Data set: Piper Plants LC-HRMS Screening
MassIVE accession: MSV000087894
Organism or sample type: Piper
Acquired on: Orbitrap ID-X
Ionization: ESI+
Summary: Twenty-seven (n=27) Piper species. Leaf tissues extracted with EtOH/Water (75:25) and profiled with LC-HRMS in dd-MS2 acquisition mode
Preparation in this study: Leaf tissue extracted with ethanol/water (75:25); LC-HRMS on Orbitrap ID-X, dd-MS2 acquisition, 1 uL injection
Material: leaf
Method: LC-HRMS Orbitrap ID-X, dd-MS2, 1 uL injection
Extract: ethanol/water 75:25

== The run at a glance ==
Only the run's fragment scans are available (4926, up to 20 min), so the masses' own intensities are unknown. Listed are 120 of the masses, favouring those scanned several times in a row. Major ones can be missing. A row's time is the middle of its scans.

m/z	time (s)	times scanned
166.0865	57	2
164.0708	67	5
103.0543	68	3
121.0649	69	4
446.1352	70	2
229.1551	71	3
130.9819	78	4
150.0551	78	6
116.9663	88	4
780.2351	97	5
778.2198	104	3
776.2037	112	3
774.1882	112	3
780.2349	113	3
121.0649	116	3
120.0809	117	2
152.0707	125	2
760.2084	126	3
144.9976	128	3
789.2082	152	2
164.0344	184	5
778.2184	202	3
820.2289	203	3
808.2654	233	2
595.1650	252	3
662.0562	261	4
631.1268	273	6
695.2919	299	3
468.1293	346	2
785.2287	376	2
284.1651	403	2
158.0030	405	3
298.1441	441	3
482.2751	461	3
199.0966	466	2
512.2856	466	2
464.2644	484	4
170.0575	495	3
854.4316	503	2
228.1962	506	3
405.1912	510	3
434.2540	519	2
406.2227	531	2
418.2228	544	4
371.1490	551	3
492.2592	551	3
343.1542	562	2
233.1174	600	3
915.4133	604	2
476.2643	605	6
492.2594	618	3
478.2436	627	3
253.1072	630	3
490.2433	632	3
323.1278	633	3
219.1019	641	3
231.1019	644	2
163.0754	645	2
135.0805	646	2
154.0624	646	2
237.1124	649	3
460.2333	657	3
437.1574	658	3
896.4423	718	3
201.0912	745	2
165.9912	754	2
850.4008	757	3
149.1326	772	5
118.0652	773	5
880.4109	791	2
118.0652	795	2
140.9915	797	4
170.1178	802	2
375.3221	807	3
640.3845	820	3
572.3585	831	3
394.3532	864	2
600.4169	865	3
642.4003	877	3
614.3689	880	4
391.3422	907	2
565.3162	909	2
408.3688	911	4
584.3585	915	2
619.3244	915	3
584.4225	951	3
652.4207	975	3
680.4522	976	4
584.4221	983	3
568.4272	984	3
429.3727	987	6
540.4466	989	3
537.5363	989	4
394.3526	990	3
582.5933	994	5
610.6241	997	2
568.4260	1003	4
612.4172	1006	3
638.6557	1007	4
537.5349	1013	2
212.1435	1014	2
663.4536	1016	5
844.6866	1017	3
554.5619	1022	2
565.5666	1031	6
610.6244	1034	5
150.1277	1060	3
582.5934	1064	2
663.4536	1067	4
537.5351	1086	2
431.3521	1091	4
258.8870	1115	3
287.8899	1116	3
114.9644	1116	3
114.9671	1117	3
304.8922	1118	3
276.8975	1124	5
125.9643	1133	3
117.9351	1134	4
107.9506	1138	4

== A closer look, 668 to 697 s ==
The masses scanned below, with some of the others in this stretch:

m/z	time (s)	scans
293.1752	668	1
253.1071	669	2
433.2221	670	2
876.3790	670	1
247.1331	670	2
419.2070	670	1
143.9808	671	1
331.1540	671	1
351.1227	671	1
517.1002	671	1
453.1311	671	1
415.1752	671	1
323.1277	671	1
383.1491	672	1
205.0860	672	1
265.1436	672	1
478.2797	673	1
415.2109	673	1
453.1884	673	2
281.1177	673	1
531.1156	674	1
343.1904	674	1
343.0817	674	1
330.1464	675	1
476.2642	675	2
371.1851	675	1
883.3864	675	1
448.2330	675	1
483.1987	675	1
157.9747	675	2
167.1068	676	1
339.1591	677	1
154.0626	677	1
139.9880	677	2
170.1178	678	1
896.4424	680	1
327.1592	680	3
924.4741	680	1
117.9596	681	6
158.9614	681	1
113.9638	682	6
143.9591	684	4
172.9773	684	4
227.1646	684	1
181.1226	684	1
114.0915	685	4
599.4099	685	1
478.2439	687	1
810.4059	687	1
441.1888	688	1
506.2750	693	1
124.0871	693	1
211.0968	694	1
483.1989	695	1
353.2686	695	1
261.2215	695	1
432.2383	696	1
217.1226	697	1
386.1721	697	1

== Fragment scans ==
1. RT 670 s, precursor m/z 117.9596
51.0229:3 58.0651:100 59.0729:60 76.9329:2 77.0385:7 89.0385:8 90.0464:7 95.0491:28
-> Formula: undetermined. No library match.

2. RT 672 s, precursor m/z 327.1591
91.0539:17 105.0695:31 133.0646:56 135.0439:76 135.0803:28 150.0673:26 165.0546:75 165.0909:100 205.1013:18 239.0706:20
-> The ion is C20H23O4+. Confidence 0.99.
Fragment ions:
  91.0539 C7H7+
  105.0695 C8H9+
  133.0646 C9H9O+ loss of C11H14O3
  135.0439 C8H7O2+ loss of C12H16O2
  135.0803 C9H11O+ loss of C11H12O3
  150.0673 C9H10O2+•
  165.0546 C9H9O3+ loss of C11H14O
  165.0909 C10H13O2+ loss of C10H10O2
  205.1013 C16H13+ loss of C4H10O4
  239.0706 C15H11O3+ loss of C5H12O

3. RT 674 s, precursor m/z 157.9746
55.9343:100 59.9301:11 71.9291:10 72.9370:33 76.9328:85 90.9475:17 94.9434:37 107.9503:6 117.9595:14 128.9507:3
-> Reads as inorganic or metal-containing ion. Confidence 0.65.

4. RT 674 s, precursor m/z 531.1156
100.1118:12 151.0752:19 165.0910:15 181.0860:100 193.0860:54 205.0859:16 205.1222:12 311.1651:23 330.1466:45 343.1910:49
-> Small ions: 165.0910 C10H13O2+, 151.0752 C9H11O2+, 100.1118 C6H14N+. Formula: undetermined. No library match.

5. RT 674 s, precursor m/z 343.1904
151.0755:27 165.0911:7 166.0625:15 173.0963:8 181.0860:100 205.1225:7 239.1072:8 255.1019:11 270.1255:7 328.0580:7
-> The ion is C21H27O4+. Confidence 1.00.
Fragment ions:
  151.0755 C9H11O2+ loss of C12H16O2
  165.0911 C10H13O2+ loss of C11H14O2
  166.0625 C9H10O3+•
  173.0963 C12H13O+ loss of C9H14O3
  181.0860 C10H13O3+ loss of C11H14O
  205.1225 C13H17O2+ loss of C8H10O2
  239.1072 C16H15O2+ loss of C5H12O2
  255.1019 C16H15O3+ loss of C5H12O

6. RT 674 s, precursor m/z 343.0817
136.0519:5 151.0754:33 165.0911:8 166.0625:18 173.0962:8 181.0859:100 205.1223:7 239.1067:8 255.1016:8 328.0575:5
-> Formula C18H14O7 ([M+H]+), rings plus double bonds: 12. No structure assigned.
Fragment ions:
  166.0625 C9H10O3+•
  255.1016 C16H15O3+ loss of C2O4

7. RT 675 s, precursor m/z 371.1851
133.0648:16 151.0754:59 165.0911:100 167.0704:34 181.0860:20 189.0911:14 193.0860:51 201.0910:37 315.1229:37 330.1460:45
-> The ion is C22H27O5+. Confidence 1.00.
Fragment ions:
  133.0648 C9H9O+
  151.0754 C9H11O2+
  165.0911 C10H13O2+
  167.0704 C9H11O3+
  181.0860 C10H13O3+ loss of C12H14O2
  189.0911 C12H13O2+ loss of C10H14O3
  193.0860 C11H13O3+ loss of C11H14O2
  201.0910 C13H13O2+ loss of C9H14O3
  315.1229 C18H19O5+ loss of C4H8
  330.1460 C19H22O5+•

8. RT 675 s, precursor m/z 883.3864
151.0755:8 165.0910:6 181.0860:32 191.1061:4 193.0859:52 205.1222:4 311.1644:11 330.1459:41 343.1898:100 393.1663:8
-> [2M+Na]+ of C24H30O7; a weak lead is C=CCc1cc(OC)c(OC(C)C(OC(C)=O)c2ccc(OC)c(OC)c2)c(OC)c1 or something close to it. Another ion of the same compound would help confirm this. Confidence 0.66.
Fragment ions:
  151.0755 C9H11O2+
  165.0910 C10H13O2+
  181.0860 C10H13O3+
  191.1061 C12H15O2+
  193.0859 C11H13O3+
  205.1222 C13H17O2+
  311.1644 C20H23O3+
  330.1459 C19H22O5+•
  343.1898 C21H27O4+
  393.1663 C22H26NaO5+

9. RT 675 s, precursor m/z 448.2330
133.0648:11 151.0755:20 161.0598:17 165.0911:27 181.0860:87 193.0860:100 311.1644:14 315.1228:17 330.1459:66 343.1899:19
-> Ion C24H34NO7+, likely [M+NH4]+ of C24H30O7; structure open. Confidence 0.98.
Structure candidates for C24H30O7 [M+NH4]+, most likely first:
  Piperkadsin b, C=CCC1(C(C)C(OC(C)=O)c2ccc(OC)c(OC)c2)C=C(OC)C(OC)=CC1=O: 16%
  something else: 84%
Fragment ions:
  133.0648 C9H9O+
  151.0755 C9H11O2+
  161.0598 C10H9O2+
  165.0911 C10H13O2+
  181.0860 C10H13O3+
  193.0860 C11H13O3+
  311.1644 C20H23O3+ loss of C4H11NO4
  315.1228 C18H19O5+ loss of C6H15NO2
  330.1459 C19H22O5+•
  343.1899 C21H27O4+ loss of C3H7NO3

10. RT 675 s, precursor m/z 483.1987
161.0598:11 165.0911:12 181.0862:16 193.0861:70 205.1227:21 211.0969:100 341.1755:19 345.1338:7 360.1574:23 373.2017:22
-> Small ions: 165.0911 C10H13O2+. Candidate ion formulas, none certain: C28H29F2O5+, score 0.09. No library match.

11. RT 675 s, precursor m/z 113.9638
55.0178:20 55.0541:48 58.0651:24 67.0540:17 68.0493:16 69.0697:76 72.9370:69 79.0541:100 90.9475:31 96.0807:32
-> Formula: undetermined. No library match.

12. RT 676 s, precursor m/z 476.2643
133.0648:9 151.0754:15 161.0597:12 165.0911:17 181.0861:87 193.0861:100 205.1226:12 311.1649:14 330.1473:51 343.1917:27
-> Best ion formula, uncertain: C26H38NO7+. Confidence 0.71.
Fragment ions:
  133.0648 C9H9O+
  151.0754 C9H11O2+
  161.0597 C10H9O2+
  165.0911 C10H13O2+
  181.0861 C10H13O3+
  193.0861 C11H13O3+
  205.1226 C13H17O2+

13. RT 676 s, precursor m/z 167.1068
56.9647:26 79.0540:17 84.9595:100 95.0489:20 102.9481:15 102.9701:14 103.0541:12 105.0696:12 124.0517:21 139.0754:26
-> Ion C10H15O2+, likely [M+H]+ of C10H14O2; structure open. Some main peaks are unassigned, so the spectrum may be mixed.

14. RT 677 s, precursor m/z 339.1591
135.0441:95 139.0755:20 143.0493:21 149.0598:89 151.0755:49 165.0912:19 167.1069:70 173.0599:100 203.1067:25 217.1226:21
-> The ion is C21H23O4+. May be an in-source fragment. Confidence 0.96.
Fragment ions:
  135.0441 C8H7O2+
  139.0755 C8H11O2+
  143.0493 C10H7O+ loss of C11H16O3
  149.0598 C9H9O2+ loss of C12H14O2
  151.0755 C9H11O2+ loss of C12H12O2
  165.0912 C10H13O2+ loss of C11H10O2
  167.1069 C10H15O2+ loss of C11H8O2
  173.0599 C11H9O2+ loss of C10H14O2
  203.1067 C13H15O2+ loss of C8H8O2
  217.1226 C14H17O2+ loss of C7H6O2

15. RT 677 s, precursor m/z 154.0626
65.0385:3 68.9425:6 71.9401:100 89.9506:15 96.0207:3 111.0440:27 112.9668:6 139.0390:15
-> Small ions: 139.0390 C7H7O3+, 111.0440 C6H7O2+. Formula: undetermined. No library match.

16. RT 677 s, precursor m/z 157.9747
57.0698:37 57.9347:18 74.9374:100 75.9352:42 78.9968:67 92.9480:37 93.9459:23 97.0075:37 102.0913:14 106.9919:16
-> Formula: undetermined. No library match.

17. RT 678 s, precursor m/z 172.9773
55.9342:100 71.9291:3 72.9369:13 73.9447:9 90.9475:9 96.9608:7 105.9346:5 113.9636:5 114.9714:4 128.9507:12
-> Reads as inorganic or metal-containing ion. Confidence 0.80.

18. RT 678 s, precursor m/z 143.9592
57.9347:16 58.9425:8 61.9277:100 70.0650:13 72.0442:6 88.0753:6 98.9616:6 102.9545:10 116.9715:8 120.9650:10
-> Reads as inorganic or metal-containing ion. Confidence 0.80.

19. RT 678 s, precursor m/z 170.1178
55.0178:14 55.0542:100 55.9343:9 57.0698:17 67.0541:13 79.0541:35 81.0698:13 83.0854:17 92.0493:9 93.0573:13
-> The ion is C9H16NO2+. Confidence 0.99.
Structure candidates for C9H15NO2 [M+H]+, most likely first:
  azecane-2,10-dione, O=C1CCCCCCCC(=O)N1: 10%
  something else: 90%
Fragment ions:
  55.0178 C3H3O+ loss of C6H13NO
  55.0542 C4H7+ loss of C5H9NO2
  57.0698 C4H9+ loss of C5H7NO2
  67.0541 C5H7+ loss of C4H9NO2
  79.0541 C6H7+ loss of C3H9NO2
  81.0698 C6H9+ loss of C3H7NO2
  83.0854 C6H11+ loss of C3H5NO2
  92.0493 C6H6N+
  93.0573 C6H7N+•

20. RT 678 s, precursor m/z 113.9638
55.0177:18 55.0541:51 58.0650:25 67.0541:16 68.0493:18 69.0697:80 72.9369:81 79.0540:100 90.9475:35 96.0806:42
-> Formula: undetermined. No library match.

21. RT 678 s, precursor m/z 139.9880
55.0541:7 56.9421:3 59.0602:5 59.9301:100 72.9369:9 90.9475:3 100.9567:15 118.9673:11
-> Reads as inorganic or metal-containing ion. Confidence 0.80.

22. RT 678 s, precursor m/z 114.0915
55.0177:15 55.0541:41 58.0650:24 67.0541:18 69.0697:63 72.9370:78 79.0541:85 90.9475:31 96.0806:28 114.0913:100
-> Ion C6H12NO+, likely [M+H]+ of C6H11NO; structure open. Confidence 0.79.
Structure candidates, most likely first:
  Caprolactam, OC1=NCCCCC1 as [M+H]+: 12%
  Aminocaproic acid, NCCCCCC(=O)O as [M+H-H2O]+: 4%
  Leucine, CC(C)CC(N)C(=O)O as [M+H-H2O]+: 4%
  3-iminohexan-2-one, CCCC(=N)C(C)=O as [M+H]+: 3%
  something else: 77%
Fragment ions:
  55.0177 C3H3O+ loss of C3H9N
  55.0541 C4H7+ loss of C2H5NO
  58.0650 C3H8N+ loss of C3H4O
  67.0541 C5H7+ loss of CH5NO
  69.0697 C5H9+ loss of CH3NO
  79.0541 C6H7+ loss of H2O + NH3
  96.0806 C6H10N+ loss of H2O
  114.0913 C6H12NO+ precursor

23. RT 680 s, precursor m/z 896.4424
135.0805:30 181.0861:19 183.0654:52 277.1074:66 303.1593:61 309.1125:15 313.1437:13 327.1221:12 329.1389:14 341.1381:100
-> Small ions: 135.0805 C9H11O+. Formula: undetermined. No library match.

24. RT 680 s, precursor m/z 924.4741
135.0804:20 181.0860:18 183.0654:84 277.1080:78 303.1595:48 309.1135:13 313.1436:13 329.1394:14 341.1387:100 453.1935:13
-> Small ions: 135.0804 C9H11O+. Formula: undetermined. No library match.

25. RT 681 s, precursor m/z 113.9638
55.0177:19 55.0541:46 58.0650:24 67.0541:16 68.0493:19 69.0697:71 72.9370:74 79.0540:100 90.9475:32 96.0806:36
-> Formula: undetermined. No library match.

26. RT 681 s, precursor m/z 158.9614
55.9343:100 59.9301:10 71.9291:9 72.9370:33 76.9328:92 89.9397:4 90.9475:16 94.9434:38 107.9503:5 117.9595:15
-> Reads as salt cluster ion. Confidence 0.80.

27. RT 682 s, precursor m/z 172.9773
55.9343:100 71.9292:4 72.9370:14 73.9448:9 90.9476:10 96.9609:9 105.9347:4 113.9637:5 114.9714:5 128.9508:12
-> Reads as inorganic or metal-containing ion. Confidence 0.80.

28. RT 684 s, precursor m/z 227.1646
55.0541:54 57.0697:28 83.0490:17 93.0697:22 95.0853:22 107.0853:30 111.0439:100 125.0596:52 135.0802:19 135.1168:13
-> Ion C13H23O3+, likely [M+H]+ of C13H22O3; structure open. Confidence 0.96.
Fragment ions:
  55.0541 C4H7+ loss of C9H16O3
  57.0697 C4H9+ loss of C9H14O3
  83.0490 C5H7O+ loss of C8H16O2
  93.0697 C7H9+ loss of C6H14O3
  95.0853 C7H11+ loss of C6H12O3
  107.0853 C8H11+ loss of C5H12O3
  111.0439 C6H7O2+ loss of C7H16O
  125.0596 C7H9O2+ loss of C6H14O
  135.1168 C10H15+ loss of C3H8O3

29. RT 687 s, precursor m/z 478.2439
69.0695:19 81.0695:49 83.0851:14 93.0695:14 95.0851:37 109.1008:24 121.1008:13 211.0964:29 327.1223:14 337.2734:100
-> Best ion formula, uncertain: C25H36NO8+. Confidence 0.61.
Fragment ions:
  69.0695 C5H9+
  81.0695 C6H9+
  83.0851 C6H11+
  93.0695 C7H9+
  95.0851 C7H11+
  109.1008 C8H13+
  121.1008 C9H13+
  211.0964 C11H15O4+

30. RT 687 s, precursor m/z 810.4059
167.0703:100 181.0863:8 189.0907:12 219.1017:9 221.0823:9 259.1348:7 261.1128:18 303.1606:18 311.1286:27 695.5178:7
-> Small ions: 167.0703 C9H11O3+. Formula: undetermined. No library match.

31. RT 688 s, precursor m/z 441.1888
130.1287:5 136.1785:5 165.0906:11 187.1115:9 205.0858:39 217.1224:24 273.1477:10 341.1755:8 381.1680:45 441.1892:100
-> Best ion formula, uncertain: C23H30NaO7+. Confidence 0.78.
Fragment ions:
  165.0906 C10H13O2+
  187.1115 C13H15O+
  205.0858 C12H13O3+
  217.1224 C14H17O2+
  273.1477 C17H21O3+ loss of C6H9NaO4
  341.1755 C21H25O4+ loss of C2H5NaO3
  381.1680 C21H26NaO5+ loss of C2H4O2
  441.1892 C23H30NaO7+ precursor

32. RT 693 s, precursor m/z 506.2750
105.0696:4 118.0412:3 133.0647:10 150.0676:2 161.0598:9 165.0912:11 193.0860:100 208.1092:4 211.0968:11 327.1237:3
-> Best ion formula, uncertain: C27H40NO8+. Confidence 0.87.
Fragment ions:
  133.0647 C9H9O+
  161.0598 C10H9O2+
  165.0912 C10H13O2+
  193.0860 C11H13O3+
  211.0968 C11H15O4+

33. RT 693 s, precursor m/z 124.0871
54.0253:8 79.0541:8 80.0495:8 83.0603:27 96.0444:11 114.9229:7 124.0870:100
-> The ion is C6H10N3+. Confidence 0.98.
Fragment ions:
  80.0495 C5H6N+ loss of CH4N2
  83.0603 C4H7N2+ loss of C2H3N
  124.0870 C6H10N3+ precursor

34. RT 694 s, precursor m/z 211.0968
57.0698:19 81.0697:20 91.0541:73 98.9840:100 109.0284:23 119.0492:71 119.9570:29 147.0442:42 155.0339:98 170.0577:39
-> Ion C11H15O4+, likely [M+H]+ of C11H14O4; structure open. Confidence 0.93.
Fragment ions:
  57.0698 C4H9+ loss of C7H6O4
  81.0697 C6H9+ loss of C5H6O4
  91.0541 C7H7+ loss of C4H8O4
  109.0284 C6H5O2+ loss of C5H10O2
  119.0492 C8H7O+ loss of C3H8O3
  147.0442 C9H7O2+
  155.0339 C7H7O4+ loss of C4H8
  170.0577 C8H10O4+•

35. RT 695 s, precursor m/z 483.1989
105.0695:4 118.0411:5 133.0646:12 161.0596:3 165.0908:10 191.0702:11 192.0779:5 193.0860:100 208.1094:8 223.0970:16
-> The ion is C25H32NaO8+. Confidence 0.97.
Fragment ions:
  133.0646 C9H9O+
  165.0908 C10H13O2+
  191.0702 C11H11O3+
  193.0860 C11H13O3+
  223.0970 C12H15O4+

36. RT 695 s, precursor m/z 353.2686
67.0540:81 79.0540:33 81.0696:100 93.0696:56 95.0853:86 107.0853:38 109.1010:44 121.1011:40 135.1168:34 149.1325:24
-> [M+H]+ of MG 18:3, C21H36O4. Confidence 0.93.
Fragment ions:
  67.0540 C5H7+
  79.0540 C6H7+
  81.0696 C6H9+
  93.0696 C7H9+
  95.0853 C7H11+
  107.0853 C8H11+
  109.1010 C8H13+
  121.1011 C9H13+
  135.1168 C10H15+
  149.1325 C11H17+

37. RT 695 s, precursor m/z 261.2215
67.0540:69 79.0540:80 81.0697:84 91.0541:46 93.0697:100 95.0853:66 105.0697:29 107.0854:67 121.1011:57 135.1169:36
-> The ion is C18H29O+. Confidence 1.00.
Fragment ions:
  67.0540 C5H7+ loss of C13H22O
  79.0540 C6H7+ loss of C12H22O
  81.0697 C6H9+ loss of C12H20O
  91.0541 C7H7+ loss of C11H22O
  93.0697 C7H9+ loss of C11H20O
  95.0853 C7H11+ loss of C11H18O
  105.0697 C8H9+ loss of C10H20O
  107.0854 C8H11+ loss of C10H18O
  121.1011 C9H13+ loss of C9H16O
  135.1169 C10H15+ loss of C8H14O

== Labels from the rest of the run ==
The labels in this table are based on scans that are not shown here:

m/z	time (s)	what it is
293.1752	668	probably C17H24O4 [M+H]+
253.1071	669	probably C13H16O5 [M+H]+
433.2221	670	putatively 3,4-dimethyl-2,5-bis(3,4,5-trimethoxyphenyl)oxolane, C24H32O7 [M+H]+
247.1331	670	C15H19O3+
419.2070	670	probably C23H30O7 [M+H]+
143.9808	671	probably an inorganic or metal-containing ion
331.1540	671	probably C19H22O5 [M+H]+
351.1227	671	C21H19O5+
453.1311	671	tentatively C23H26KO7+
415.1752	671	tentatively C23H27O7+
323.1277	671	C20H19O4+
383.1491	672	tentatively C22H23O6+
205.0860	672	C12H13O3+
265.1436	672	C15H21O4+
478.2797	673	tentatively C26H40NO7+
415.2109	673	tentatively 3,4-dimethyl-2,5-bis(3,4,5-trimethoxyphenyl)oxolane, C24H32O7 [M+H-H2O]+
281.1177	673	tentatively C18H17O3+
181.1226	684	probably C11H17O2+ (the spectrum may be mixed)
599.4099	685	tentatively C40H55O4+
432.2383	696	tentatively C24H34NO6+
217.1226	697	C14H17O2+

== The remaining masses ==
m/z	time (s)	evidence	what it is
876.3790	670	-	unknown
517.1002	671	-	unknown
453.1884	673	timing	probably [M+Na]+ of the molecule that gives 883.3864 (C24H30O7)
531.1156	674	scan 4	unknown
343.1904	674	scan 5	C21H27O4+
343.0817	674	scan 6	probably C18H14O7 [M+H]+
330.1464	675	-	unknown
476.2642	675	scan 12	tentatively C26H38NO7+
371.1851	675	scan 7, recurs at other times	C22H27O5+ (perhaps background, or a peak's tail)
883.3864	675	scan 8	tentatively C=CCc1cc(OC)c(OC(C)C(OC(C)=O)c2ccc(OC)c(OC)c2)c(OC)c1 or an isomer, C24H30O7 [2M+Na]+
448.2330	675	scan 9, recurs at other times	probably C24H30O7 [M+NH4]+ (perhaps background, or a peak's tail)
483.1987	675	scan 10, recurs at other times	unknown (perhaps background, or a peak's tail)
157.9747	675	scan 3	probably an inorganic or metal-containing ion
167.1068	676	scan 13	probably C10H14O2 [M+H]+ (the spectrum may be mixed)
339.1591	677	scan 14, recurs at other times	C21H23O4+ (perhaps background, or a peak's tail)
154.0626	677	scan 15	unknown
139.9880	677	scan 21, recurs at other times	probably an inorganic or metal-containing ion (perhaps background, or a peak's tail)
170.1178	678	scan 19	C9H16NO2+
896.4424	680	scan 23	unknown
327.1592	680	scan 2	C20H23O4+
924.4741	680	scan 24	unknown
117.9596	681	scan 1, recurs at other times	unknown (perhaps background, or a peak's tail)
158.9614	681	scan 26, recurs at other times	probably a salt cluster ion (perhaps background, or a peak's tail)
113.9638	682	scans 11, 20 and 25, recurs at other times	unknown (perhaps background, or a peak's tail)
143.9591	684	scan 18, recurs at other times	probably an inorganic or metal-containing ion (perhaps background, or a peak's tail)
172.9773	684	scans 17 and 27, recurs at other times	probably an inorganic or metal-containing ion (perhaps background, or a peak's tail)
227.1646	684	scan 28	probably C13H22O3 [M+H]+
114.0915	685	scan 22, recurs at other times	probably C6H11NO [M+H]+ (perhaps background, or a peak's tail)
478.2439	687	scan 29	tentatively C25H36NO8+
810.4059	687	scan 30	unknown
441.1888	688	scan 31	tentatively C23H30NaO7+
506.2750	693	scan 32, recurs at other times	tentatively C27H40NO8+ (perhaps background, or a peak's tail)
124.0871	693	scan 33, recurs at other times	C6H10N3+ (perhaps background, or a peak's tail)
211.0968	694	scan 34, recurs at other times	probably C11H14O4 [M+H]+ (perhaps background, or a peak's tail)
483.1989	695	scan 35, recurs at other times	C25H32NaO8+ (perhaps background, or a peak's tail)
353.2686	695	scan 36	MG 18:3, C21H36O4 [M+H]+
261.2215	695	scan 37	C18H29O+
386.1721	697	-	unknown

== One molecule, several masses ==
- At 675 s, 2 masses probably come from one molecule, tentatively C=CCc1cc(OC)c(OC(C)C(OC(C)=O)c2ccc(OC)c(OC)c2)c(OC)c1 or an isomer (C24H30O7): 883.3864 [2M+Na]+ and 453.1884 [M+Na]+.